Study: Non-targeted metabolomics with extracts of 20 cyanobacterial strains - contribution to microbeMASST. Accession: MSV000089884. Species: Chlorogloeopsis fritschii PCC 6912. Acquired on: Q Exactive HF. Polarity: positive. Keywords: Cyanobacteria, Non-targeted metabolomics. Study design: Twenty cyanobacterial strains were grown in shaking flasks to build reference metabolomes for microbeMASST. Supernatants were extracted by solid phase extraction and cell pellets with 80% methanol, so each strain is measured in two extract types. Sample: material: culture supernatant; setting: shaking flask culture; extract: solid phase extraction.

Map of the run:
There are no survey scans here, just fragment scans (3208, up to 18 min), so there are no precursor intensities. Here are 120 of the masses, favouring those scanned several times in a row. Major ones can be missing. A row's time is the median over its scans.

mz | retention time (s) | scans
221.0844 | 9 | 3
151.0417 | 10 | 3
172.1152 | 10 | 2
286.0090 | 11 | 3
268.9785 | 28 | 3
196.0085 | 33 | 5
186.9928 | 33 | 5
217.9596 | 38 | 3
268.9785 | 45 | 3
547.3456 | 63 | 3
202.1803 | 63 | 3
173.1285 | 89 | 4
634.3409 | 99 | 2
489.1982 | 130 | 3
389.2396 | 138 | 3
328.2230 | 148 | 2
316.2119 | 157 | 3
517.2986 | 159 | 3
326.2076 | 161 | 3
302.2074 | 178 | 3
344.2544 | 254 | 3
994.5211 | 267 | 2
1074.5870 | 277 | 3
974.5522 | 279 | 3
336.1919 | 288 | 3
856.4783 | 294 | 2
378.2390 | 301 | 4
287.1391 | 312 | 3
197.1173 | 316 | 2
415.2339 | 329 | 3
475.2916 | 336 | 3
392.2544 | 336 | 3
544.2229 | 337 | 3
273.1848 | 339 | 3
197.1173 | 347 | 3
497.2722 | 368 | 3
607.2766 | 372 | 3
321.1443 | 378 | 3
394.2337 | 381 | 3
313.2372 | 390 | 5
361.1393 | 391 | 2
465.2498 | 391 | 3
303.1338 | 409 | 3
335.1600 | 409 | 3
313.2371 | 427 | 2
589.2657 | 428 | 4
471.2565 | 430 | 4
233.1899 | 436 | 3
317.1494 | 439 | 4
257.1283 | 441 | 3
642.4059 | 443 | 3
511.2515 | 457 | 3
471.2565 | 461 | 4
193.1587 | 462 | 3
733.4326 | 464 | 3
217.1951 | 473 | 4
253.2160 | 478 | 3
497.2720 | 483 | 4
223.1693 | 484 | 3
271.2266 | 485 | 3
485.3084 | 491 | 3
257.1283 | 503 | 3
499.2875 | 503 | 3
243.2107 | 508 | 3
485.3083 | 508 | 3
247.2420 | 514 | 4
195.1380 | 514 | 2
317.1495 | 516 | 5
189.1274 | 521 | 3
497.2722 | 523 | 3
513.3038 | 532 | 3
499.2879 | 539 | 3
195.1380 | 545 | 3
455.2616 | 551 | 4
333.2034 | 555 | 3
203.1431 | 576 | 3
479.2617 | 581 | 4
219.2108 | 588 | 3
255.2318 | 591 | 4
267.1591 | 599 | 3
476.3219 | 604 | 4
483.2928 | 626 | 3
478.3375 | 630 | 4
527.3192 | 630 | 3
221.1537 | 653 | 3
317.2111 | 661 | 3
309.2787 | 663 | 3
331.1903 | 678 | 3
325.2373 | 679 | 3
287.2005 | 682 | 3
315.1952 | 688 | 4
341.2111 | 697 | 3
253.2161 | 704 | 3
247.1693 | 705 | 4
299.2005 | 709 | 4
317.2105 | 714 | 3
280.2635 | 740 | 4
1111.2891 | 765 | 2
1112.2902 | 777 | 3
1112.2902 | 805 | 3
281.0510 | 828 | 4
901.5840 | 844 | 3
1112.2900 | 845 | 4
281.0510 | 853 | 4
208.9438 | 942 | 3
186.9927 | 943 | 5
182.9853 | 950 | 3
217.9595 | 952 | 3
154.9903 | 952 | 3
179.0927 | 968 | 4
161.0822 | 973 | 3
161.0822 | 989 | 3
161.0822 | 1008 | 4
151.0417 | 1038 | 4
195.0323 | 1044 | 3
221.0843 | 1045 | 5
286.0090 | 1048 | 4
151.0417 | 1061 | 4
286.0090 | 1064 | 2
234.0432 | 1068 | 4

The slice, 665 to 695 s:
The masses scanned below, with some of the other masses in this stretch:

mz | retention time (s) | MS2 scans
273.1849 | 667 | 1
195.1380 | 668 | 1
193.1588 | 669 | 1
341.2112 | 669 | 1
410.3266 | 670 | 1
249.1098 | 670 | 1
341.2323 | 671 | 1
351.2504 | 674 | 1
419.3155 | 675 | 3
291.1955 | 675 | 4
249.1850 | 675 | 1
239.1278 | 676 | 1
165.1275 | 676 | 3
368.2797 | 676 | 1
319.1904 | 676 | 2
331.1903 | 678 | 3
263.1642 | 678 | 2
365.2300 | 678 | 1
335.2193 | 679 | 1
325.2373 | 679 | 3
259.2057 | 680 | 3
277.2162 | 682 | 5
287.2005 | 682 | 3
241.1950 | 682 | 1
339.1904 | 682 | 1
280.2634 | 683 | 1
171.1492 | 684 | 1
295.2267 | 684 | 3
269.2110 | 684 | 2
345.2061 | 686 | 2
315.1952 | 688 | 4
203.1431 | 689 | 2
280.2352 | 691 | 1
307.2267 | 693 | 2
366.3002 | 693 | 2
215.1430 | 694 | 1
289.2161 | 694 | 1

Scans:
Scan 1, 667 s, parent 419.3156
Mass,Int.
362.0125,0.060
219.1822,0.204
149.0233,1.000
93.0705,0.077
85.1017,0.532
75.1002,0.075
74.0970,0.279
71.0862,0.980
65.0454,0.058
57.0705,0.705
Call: Small ions: 149.0233 C8H5O3+, 93.0705 C7H9+, 85.1017 C6H13+, 74.0970 C4H12N+, 71.0862 C5H11+. Possible markers: 149.0233 (phthalate).

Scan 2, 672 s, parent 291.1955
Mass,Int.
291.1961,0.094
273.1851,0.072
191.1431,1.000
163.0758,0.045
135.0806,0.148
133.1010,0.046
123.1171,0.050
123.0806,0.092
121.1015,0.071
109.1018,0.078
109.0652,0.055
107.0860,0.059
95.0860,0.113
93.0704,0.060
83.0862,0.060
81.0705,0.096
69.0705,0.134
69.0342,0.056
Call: The ion is C18H27O3+. Estimated probability 1.00.
Annotated peaks:
69.0342 C4H5O+
69.0705 C5H9+
81.0705 C6H9+
83.0862 C6H11+
93.0704 C7H9+
95.0860 C7H11+
107.0860 C8H11+
109.0652 C7H9O+
109.1018 C8H13+
121.1015 C9H13+
123.0806 C8H11O+
123.1171 C9H15+
133.1010 C10H13+
135.0806 C9H11O+
163.0758 C10H11O2+
191.1431 C13H19O+
273.1851 C18H25O2+ loss of H2O
291.1961 C18H27O3+ precursor

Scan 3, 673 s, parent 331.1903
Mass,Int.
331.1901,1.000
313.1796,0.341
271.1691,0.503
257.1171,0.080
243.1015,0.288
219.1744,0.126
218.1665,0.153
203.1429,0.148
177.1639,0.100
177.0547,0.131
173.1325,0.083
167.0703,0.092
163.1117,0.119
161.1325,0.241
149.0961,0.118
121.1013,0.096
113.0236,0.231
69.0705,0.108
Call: The ion is C20H27O4+. Estimated probability 0.99.
Annotated peaks:
69.0705 C5H9+
113.0236 C5H5O3+
121.1013 C9H13+
149.0961 C10H13O+
161.1325 C12H17+
163.1117 C11H15O+
167.0703 C9H11O3+
173.1325 C13H17+
177.0547 C10H9O3+
177.1639 C13H21+
203.1429 C14H19O+
218.1665 C15H22O+•
219.1744 C15H23O+
243.1015 C15H15O3+ loss of C5H12O
257.1171 C16H17O3+ loss of C4H10O
271.1691 C18H23O2+ loss of C2H4O2
331.1901 C20H27O4+ precursor

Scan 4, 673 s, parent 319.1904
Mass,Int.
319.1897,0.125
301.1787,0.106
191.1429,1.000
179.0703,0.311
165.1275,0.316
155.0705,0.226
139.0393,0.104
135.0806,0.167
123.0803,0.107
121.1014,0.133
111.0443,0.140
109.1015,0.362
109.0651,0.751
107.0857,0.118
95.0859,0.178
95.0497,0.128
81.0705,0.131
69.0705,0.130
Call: The ion is C19H27O4+. Estimated probability 0.99.
Annotated peaks:
69.0705 C5H9+
81.0705 C6H9+
95.0497 C6H7O+
95.0859 C7H11+
107.0857 C8H11+
109.0651 C7H9O+
109.1015 C8H13+
111.0443 C6H7O2+
121.1014 C9H13+
123.0803 C8H11O+
135.0806 C9H11O+
139.0393 C7H7O3+
155.0705 C8H11O3+
165.1275 C11H17O+
179.0703 C10H11O3+
191.1429 C13H19O+
319.1897 C19H27O4+ precursor

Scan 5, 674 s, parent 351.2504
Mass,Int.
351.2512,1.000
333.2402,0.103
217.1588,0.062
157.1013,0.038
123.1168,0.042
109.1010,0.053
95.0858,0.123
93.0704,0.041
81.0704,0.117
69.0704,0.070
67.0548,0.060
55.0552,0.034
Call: The ion is C19H36NaO4+. This ion alone may not settle the call. Estimated probability 0.91.
Annotated peaks:
55.0552 C4H7+
67.0548 C5H7+
69.0704 C5H9+
81.0704 C6H9+
93.0704 C7H9+
95.0858 C7H11+
109.1010 C8H13+
123.1168 C9H15+
157.1013 C12H13+
333.2402 C19H34NaO3+ loss of H2O
351.2512 C19H36NaO4+ precursor

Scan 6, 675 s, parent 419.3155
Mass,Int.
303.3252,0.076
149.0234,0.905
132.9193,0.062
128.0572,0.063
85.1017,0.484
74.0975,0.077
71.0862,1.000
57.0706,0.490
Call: Small ions: 149.0234 C8H5O3+, 85.1017 C6H13+, 71.0862 C5H11+. Possible markers: 149.0234 (phthalate).

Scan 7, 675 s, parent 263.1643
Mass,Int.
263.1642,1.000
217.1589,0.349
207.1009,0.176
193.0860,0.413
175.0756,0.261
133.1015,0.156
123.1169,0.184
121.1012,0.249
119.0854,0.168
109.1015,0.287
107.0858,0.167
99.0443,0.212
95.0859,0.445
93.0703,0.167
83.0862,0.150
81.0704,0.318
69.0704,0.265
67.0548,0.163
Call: The ion is C16H23O3+. Estimated probability 1.00.
Annotated peaks:
67.0548 C5H7+
69.0704 C5H9+
81.0704 C6H9+
83.0862 C6H11+
93.0703 C7H9+
95.0859 C7H11+
99.0443 C5H7O2+
107.0858 C8H11+
109.1015 C8H13+
119.0854 C9H11+
121.1012 C9H13+
123.1169 C9H15+
133.1015 C10H13+
175.0756 C11H11O2+ loss of C5H12O
193.0860 C11H13O3+ loss of C5H10
217.1589 C15H21O+ loss of CH2O2
263.1642 C16H23O3+ precursor
Candidates for C16H24O4 [M+H-H2O]+, with the chance of each:
16% CC1CCCC=CC2CC(O)CC2C(O)C=CC(=O)O1
84% other

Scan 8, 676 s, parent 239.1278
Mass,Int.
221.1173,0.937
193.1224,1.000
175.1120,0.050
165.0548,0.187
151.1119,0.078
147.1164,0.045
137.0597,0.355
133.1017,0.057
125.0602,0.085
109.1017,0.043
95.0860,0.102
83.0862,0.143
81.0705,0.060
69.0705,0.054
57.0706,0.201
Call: C13H19O4+; most likely C13H18O4 as [M+H]+. No structure assigned. Estimated probability 0.96.
Annotated peaks:
57.0706 C4H9+
69.0705 C5H9+
81.0705 C6H9+
83.0862 C6H11+
95.0860 C7H11+
109.1017 C8H13+
125.0602 C7H9O2+
133.1017 C10H13+
137.0597 C8H9O2+
147.1164 C11H15+ loss of C2H4O4
151.1119 C10H15O+ loss of C3H4O3
165.0548 C9H9O3+ loss of C4H10O
175.1120 C12H15O+ loss of CH2O2 + H2O
193.1224 C12H17O2+ loss of CH2O2
221.1173 C13H17O3+ loss of H2O

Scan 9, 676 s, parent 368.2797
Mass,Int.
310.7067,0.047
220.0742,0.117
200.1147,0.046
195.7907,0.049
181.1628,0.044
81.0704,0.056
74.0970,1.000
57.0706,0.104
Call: The ion is C21H38NO4+. Estimated probability 0.99.
Annotated peaks:
57.0706 C4H9+
74.0970 C4H12N+
81.0704 C6H9+

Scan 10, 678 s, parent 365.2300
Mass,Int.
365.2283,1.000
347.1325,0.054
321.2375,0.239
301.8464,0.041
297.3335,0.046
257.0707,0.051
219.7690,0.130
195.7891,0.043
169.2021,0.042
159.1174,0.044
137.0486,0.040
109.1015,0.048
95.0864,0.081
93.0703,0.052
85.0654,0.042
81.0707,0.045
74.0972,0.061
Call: Small ions: 159.1174 C12H15+, 109.1015 C8H13+, 93.0703 C7H9+, 85.0654 C5H9O+.

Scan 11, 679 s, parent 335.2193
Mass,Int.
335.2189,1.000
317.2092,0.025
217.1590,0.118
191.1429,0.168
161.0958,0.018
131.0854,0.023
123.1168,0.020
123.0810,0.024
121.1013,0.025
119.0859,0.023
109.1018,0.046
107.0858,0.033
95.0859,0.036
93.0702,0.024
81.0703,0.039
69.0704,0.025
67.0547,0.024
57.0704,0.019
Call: The ion is C18H32NaO4+. This ion alone may not settle the call. Estimated probability 0.92.
Annotated peaks:
57.0704 C4H9+
67.0547 C5H7+
69.0704 C5H9+
81.0703 C6H9+
93.0702 C7H9+
95.0859 C7H11+
107.0858 C8H11+
109.1018 C8H13+
119.0859 C9H11+
121.1013 C9H13+
123.0810 C8H11O+
123.1168 C9H15+
131.0854 C10H11+
161.0958 C11H13O+
191.1429 C13H19O+
217.1590 C15H21O+
317.2092 C18H30NaO3+ loss of H2O
335.2189 C18H32NaO4+ precursor

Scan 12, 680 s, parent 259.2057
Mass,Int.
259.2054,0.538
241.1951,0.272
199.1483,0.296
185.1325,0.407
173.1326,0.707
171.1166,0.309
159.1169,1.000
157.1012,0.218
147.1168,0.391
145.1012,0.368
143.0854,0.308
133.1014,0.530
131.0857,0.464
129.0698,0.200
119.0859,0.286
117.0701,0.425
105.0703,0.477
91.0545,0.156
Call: The ion is C18H27O+. Estimated probability 1.00.
Annotated peaks:
91.0545 C7H7+
105.0703 C8H9+
117.0701 C9H9+
119.0859 C9H11+
129.0698 C10H9+
131.0857 C10H11+
133.1014 C10H13+
143.0854 C11H11+
145.1012 C11H13+
147.1168 C11H15+
157.1012 C12H13+
159.1169 C12H15+
171.1166 C13H15+ loss of C5H12O
173.1326 C13H17+ loss of C5H10O
185.1325 C14H17+ loss of C4H10O
199.1483 C15H19+ loss of C3H8O
241.1951 C18H25+ loss of H2O
259.2054 C18H27O+ precursor

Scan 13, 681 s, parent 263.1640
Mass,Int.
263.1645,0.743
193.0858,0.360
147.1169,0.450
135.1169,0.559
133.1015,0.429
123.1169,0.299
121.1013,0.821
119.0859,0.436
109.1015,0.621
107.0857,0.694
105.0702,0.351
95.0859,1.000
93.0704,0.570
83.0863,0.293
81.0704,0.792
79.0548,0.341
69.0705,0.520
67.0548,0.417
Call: Level 3: related to the [M+H-H2O]+ ion of 2-Methyl-6-methylidene-9-propan-2-yl-11-oxatricyclo[6.2.1.01,5]undecan-8-ol, C=C1CC2(O)OC3(CC2C(C)C)C(C)CCC13, with +CO2 (+43.9898 Da). That gives C16H23O3+. The scaffold is a hypothesis.
Annotated peaks:
67.0548 C5H7+
69.0705 C5H9+
79.0548 C6H7+
81.0704 C6H9+
83.0863 C6H11+
93.0704 C7H9+
95.0859 C7H11+
105.0702 C8H9+
107.0857 C8H11+
109.1015 C8H13+
119.0859 C9H11+
121.1013 C9H13+
123.1169 C9H15+
133.1015 C10H13+
135.1169 C10H15+
147.1169 C11H15+
193.0858 C11H13O3+ loss of C5H10
263.1645 C16H23O3+ precursor

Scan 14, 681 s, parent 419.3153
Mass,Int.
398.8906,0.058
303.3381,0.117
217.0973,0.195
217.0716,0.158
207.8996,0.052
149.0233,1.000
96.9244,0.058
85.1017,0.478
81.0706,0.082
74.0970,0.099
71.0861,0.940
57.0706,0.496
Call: Small ions: 149.0233 C8H5O3+, 85.1017 C6H13+, 81.0706 C6H9+, 74.0970 C4H12N+, 71.0861 C5H11+. Possible markers: 149.0233 (phthalate).

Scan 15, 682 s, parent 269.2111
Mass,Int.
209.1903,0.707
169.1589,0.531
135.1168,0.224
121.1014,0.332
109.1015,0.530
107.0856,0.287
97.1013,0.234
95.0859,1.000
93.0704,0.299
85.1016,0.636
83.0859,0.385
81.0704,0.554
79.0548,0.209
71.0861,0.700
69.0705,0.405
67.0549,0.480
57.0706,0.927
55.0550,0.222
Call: The ion is C16H29O3+. Estimated probability 1.00.
Annotated peaks:
55.0550 C4H7+
57.0706 C4H9+
67.0549 C5H7+
69.0705 C5H9+
71.0861 C5H11+
79.0548 C6H7+
81.0704 C6H9+
83.0859 C6H11+
85.1016 C6H13+
93.0704 C7H9+
95.0859 C7H11+
97.1013 C7H13+
107.0856 C8H11+
109.1015 C8H13+
121.1014 C9H13+
135.1168 C10H15+
169.1589 C11H21O+
209.1903 C14H25O+ loss of C2H4O2

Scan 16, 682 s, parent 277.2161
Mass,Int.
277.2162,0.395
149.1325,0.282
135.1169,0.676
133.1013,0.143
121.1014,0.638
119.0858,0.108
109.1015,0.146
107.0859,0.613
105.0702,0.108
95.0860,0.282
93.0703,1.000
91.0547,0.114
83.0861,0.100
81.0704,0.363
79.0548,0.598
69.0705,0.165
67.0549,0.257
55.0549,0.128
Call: The ion is C18H29O2+. Estimated probability 1.00.
Annotated peaks:
55.0549 C4H7+
67.0549 C5H7+
69.0705 C5H9+
79.0548 C6H7+
81.0704 C6H9+
83.0861 C6H11+
91.0547 C7H7+
93.0703 C7H9+
95.0860 C7H11+
105.0702 C8H9+
107.0859 C8H11+
109.1015 C8H13+
119.0858 C9H11+
121.1014 C9H13+
133.1013 C10H13+
135.1169 C10H15+
149.1325 C11H17+
277.2162 C18H29O2+ precursor

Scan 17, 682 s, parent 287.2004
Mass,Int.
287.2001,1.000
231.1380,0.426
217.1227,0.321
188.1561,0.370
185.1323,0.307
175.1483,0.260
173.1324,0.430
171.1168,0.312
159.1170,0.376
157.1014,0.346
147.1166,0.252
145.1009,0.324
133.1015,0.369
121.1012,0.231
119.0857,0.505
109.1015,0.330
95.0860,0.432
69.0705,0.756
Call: The ion is C19H27O2+. Estimated probability 1.00.
Annotated peaks:
69.0705 C5H9+
95.0860 C7H11+
109.1015 C8H13+
119.0857 C9H11+
121.1012 C9H13+
133.1015 C10H13+
145.1009 C11H13+
147.1166 C11H15+
157.1014 C12H13+
159.1170 C12H15+
171.1168 C13H15+
173.1324 C13H17+
175.1483 C13H19+
185.1323 C14H17+
188.1561 C14H20+•
217.1227 C14H17O2+ loss of C5H10
231.1380 C15H19O2+ loss of C4H8
287.2001 C19H27O2+ precursor

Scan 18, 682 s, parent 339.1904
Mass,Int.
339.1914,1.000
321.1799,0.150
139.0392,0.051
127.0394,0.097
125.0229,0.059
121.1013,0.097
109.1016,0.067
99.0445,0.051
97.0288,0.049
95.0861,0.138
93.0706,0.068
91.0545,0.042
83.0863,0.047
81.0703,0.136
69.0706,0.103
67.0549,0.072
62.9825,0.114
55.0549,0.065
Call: Mass differences fit H2O to 321.1799. Small ions: 139.0392 C7H7O3+, 127.0394 C6H7O3+, 121.1013 C9H13+, 109.1016 C8H13+, 99.0445 C5H7O2+, 97.0288 C5H5O2+, 95.0861 C7H11+, 93.0706 C7H9+, 91.0545 C7H7+, 81.0703 C6H9+. Possible markers: 91.0545 (benzyl or tropylium).

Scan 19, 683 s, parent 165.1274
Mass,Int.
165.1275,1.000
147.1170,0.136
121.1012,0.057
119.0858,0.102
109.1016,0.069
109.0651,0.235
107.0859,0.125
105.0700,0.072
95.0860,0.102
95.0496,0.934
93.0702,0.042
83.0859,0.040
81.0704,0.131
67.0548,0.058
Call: The ion is C11H17O+. Estimated probability 1.00.
Annotated peaks:
67.0548 C5H7+ loss of C6H10O
81.0704 C6H9+ loss of C5H8O
83.0859 C6H11+ loss of C5H6O
93.0702 C7H9+ loss of C4H8O
95.0496 C6H7O+ loss of C5H10
95.0860 C7H11+ loss of C4H6O
105.0700 C8H9+ loss of C3H8O
107.0859 C8H11+ loss of C3H6O
109.0651 C7H9O+ loss of C4H8
109.1016 C8H13+ loss of C3H4O
119.0858 C9H11+ loss of C2H6O
121.1012 C9H13+ loss of C2H4O
147.1170 C11H15+ loss of H2O
165.1275 C11H17O+ precursor

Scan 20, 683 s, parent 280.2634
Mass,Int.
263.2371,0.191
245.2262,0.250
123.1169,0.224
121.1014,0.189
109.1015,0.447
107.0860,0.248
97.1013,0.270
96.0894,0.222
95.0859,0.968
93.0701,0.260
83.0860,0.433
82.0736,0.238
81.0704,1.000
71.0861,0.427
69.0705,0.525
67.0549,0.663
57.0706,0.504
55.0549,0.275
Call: Tentatively the lipid FA 18:2 amide (C18H33NO, [M+H]+). Estimated probability 0.65.
Annotated peaks:
55.0549 C4H7+
57.0706 C4H9+
67.0549 C5H7+
69.0705 C5H9+
71.0861 C5H11+
81.0704 C6H9+
83.0860 C6H11+
93.0701 C7H9+
95.0859 C7H11+
97.1013 C7H13+
107.0860 C8H11+
109.1015 C8H13+
121.1014 C9H13+
123.1169 C9H15+
245.2262 C18H29+ loss of H2O + NH3
263.2371 C18H31O+ loss of NH3

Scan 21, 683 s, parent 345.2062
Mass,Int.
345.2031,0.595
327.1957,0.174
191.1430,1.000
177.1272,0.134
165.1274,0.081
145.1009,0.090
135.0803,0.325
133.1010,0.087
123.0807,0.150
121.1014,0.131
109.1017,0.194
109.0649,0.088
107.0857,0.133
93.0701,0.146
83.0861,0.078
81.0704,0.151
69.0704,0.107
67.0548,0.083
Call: Mass differences fit H2O to 327.1957. Small ions: 165.1274 C11H17O+, 123.0807 C8H11O+, 121.1014 C9H13+, 109.1017 C8H13+, 109.0649 C7H9O+, 107.0857 C8H11+, 93.0701 C7H9+, 83.0861 C6H11+, 81.0704 C6H9+, 69.0704 C5H9+, 67.0548 C5H7+.

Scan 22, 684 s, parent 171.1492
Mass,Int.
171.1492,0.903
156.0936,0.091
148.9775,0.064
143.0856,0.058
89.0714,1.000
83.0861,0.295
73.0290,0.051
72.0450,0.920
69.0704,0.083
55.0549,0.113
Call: C9H19N2O+; most likely C9H18N2O as [M+H]+. No structure assigned. Estimated probability 0.91.
Annotated peaks:
55.0549 C4H7+
69.0704 C5H9+
72.0450 C3H6NO+ loss of C6H13N
83.0861 C6H11+ loss of C3H8N2O
89.0714 C3H9N2O+ loss of C6H10
171.1492 C9H19N2O+ precursor
Candidates for C9H18N2O [M+H]+, with the chance of each:
49% 3-Cyclohexyl-1,1-dimethylurea, CN(C)C(=O)NC1CCCCC1
51% other

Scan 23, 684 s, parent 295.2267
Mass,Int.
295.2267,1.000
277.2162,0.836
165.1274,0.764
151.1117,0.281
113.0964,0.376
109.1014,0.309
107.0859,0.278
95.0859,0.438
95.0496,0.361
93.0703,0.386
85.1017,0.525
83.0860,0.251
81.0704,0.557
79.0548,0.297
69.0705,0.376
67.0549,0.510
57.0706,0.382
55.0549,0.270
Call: The ion is C18H31O3+. Estimated probability 1.00.
Annotated peaks:
55.0549 C4H7+
57.0706 C4H9+
67.0549 C5H7+
69.0705 C5H9+
79.0548 C6H7+
81.0704 C6H9+
83.0860 C6H11+
85.1017 C6H13+
93.0703 C7H9+
95.0496 C6H7O+
95.0859 C7H11+
107.0859 C8H11+
109.1014 C8H13+
113.0964 C7H13O+
151.1117 C10H15O+
165.1274 C11H17O+
277.2162 C18H29O2+ loss of H2O
295.2267 C18H31O3+ precursor

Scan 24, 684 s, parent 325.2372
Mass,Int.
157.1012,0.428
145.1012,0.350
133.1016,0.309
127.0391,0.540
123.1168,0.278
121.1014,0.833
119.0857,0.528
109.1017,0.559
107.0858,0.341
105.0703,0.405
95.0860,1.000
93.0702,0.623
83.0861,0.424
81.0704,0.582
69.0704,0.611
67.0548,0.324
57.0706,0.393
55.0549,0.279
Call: Formula candidates: C19H33O4+ 0.84. The first would be C19H32O4 as [M+H]+. Under C19H33O4+: fragment formulas: 157.1012 C12H13+, 145.1012 C11H13+, 133.1016 C10H13+, 127.0391 C6H7O3+, 123.1168 C9H15+, 121.1014 C9H13+, 119.0857 C9H11+, 109.1017 C8H13+, 107.0858 C8H11+, 105.0703 C8H9+, 95.0860 C7H11+, 93.0702 C7H9+, 83.0861 C6H11+, 81.0704 C6H9+, 69.0704 C5H9+, 67.0548 C5H7+, 57.0706 C4H9+, 55.0549 C4H7+.

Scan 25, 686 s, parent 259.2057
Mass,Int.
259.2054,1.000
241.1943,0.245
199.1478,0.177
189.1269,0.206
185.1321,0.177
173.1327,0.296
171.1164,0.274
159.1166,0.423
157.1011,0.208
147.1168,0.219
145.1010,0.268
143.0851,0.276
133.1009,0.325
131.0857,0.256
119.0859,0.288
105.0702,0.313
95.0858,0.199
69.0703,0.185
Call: The ion is C18H27O+. Estimated probability 1.00. Likely class: Fatty Acyls.
Annotated peaks:
69.0703 C5H9+
95.0858 C7H11+
105.0702 C8H9+
119.0859 C9H11+
131.0857 C10H11+
133.1009 C10H13+
143.0851 C11H11+
145.1010 C11H13+
147.1168 C11H15+
157.1011 C12H13+
159.1166 C12H15+
171.1164 C13H15+ loss of C5H12O
173.1327 C13H17+ loss of C5H10O
185.1321 C14H17+ loss of C4H10O
199.1478 C15H19+ loss of C3H8O
259.2054 C18H27O+ precursor

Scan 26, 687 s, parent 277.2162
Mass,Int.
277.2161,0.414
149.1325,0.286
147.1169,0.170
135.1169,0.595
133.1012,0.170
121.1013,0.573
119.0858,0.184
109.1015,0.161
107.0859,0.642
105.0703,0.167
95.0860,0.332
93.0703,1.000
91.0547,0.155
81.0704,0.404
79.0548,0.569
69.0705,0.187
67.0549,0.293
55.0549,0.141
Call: The ion is C18H29O2+. Estimated probability 1.00.
Annotated peaks:
55.0549 C4H7+
67.0549 C5H7+
69.0705 C5H9+
79.0548 C6H7+
81.0704 C6H9+
91.0547 C7H7+
93.0703 C7H9+
95.0860 C7H11+
105.0703 C8H9+
107.0859 C8H11+
109.1015 C8H13+
119.0858 C9H11+
121.1013 C9H13+
133.1012 C10H13+
135.1169 C10H15+
147.1169 C11H15+
149.1325 C11H17+
277.2161 C18H29O2+ precursor

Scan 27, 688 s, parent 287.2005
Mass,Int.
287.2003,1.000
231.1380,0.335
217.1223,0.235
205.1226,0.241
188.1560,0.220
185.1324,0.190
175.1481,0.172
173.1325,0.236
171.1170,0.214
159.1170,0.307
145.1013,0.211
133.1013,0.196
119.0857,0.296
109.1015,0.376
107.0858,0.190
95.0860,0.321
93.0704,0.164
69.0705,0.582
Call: The ion is C19H27O2+. Estimated probability 1.00.
Annotated peaks:
69.0705 C5H9+
93.0704 C7H9+
95.0860 C7H11+
107.0858 C8H11+
109.1015 C8H13+
119.0857 C9H11+
133.1013 C10H13+
145.1013 C11H13+
159.1170 C12H15+
171.1170 C13H15+
173.1325 C13H17+
175.1481 C13H19+
185.1324 C14H17+
188.1560 C14H20+•
205.1226 C13H17O2+ loss of C6H10
217.1223 C14H17O2+ loss of C5H10
231.1380 C15H19O2+ loss of C4H8
287.2003 C19H27O2+ precursor

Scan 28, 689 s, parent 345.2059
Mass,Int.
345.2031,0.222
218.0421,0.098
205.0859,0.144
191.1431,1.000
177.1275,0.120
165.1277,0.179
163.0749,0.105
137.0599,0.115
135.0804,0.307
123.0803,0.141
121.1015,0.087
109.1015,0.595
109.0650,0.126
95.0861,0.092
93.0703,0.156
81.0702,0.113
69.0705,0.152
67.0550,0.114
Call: The ion is C21H29O4+. Estimated probability 1.00.
Annotated peaks:
67.0550 C5H7+
69.0705 C5H9+
81.0702 C6H9+
93.0703 C7H9+
95.0861 C7H11+
109.0650 C7H9O+
109.1015 C8H13+
121.1015 C9H13+
123.0803 C8H11O+
135.0804 C9H11O+
137.0599 C8H9O2+
163.0749 C10H11O2+
165.1277 C11H17O+
177.1275 C12H17O+
191.1431 C13H19O+
205.0859 C12H13O3+
345.2031 C21H29O4+ precursor

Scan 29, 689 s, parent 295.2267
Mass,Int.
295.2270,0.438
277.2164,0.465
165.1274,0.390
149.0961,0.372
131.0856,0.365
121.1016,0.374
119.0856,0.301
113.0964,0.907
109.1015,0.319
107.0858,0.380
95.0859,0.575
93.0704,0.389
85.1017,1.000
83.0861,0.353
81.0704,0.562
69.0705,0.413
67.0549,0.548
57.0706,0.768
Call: The ion is C18H31O3+. Estimated probability 1.00.
Annotated peaks:
57.0706 C4H9+
67.0549 C5H7+
69.0705 C5H9+
81.0704 C6H9+
83.0861 C6H11+
85.1017 C6H13+
93.0704 C7H9+
95.0859 C7H11+
107.0858 C8H11+
109.1015 C8H13+
113.0964 C7H13O+
119.0856 C9H11+
121.1016 C9H13+
131.0856 C10H11+
149.0961 C10H13O+
165.1274 C11H17O+
277.2164 C18H29O2+ loss of H2O
295.2270 C18H31O3+ precursor
Candidates for C18H30O3 [M+H]+, with the chance of each:
23% 8-(5-hexylfuran-2-yl)octanoic acid, CCCCCCc1ccc(CCCCCCCC(=O)O)o1
77% other

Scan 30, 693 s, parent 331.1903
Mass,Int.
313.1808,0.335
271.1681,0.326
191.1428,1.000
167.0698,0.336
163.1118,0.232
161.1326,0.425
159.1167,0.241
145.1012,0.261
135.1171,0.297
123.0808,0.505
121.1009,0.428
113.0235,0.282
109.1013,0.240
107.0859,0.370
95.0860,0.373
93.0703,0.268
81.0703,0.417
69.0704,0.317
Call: Mass differences fit H2O to 313.1808. Small ions: 163.1118 C11H15O+, 161.1326 C12H17+, 145.1012 C11H13+, 135.1171 C10H15+, 123.0808 C8H11O+, 113.0235 C5H5O3+, 109.1013 C8H13+, 107.0859 C8H11+, 95.0860 C7H11+, 93.0703 C7H9+, 81.0703 C6H9+, 69.0704 C5H9+.

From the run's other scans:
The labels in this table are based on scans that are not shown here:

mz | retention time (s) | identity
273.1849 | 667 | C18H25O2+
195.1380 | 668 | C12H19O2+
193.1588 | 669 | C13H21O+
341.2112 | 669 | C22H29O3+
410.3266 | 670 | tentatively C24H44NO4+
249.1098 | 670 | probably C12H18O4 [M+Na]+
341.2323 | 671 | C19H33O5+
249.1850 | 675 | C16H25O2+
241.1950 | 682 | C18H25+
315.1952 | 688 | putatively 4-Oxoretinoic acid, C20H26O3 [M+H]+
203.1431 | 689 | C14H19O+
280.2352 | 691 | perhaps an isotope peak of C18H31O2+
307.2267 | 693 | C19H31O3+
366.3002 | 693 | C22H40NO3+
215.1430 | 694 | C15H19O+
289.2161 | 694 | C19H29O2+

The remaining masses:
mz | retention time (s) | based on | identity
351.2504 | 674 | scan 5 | probably C19H36NaO4+
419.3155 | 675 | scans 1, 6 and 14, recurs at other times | no label (perhaps background, or a peak's tail)
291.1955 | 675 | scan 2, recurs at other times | C18H27O3+ (perhaps background, or a peak's tail)
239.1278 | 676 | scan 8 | probably C13H18O4 [M+H]+
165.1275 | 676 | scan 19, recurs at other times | C11H17O+ (perhaps background, or a peak's tail)
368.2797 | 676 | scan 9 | C21H38NO4+
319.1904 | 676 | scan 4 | C19H27O4+
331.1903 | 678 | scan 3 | C20H27O4+
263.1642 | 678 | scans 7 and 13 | C16H23O3+
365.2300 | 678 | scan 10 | no label
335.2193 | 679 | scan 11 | probably C18H32NaO4+
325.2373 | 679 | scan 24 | no label
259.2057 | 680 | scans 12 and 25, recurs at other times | C18H27O+ (perhaps background, or a peak's tail)
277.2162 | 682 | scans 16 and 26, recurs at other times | C18H29O2+ (perhaps background, or a peak's tail)
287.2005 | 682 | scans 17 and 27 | C19H27O2+
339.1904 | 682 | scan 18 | no label
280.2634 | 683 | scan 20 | tentatively FA 18:2 amide, C18H33NO [M+H]+
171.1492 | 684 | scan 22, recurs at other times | probably C9H18N2O [M+H]+ (perhaps background, or a peak's tail)
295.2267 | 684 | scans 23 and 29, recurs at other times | C18H31O3+ (perhaps background, or a peak's tail)
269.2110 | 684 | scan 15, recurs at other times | C16H29O3+ (perhaps background, or a peak's tail)
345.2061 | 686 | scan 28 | C21H29O4+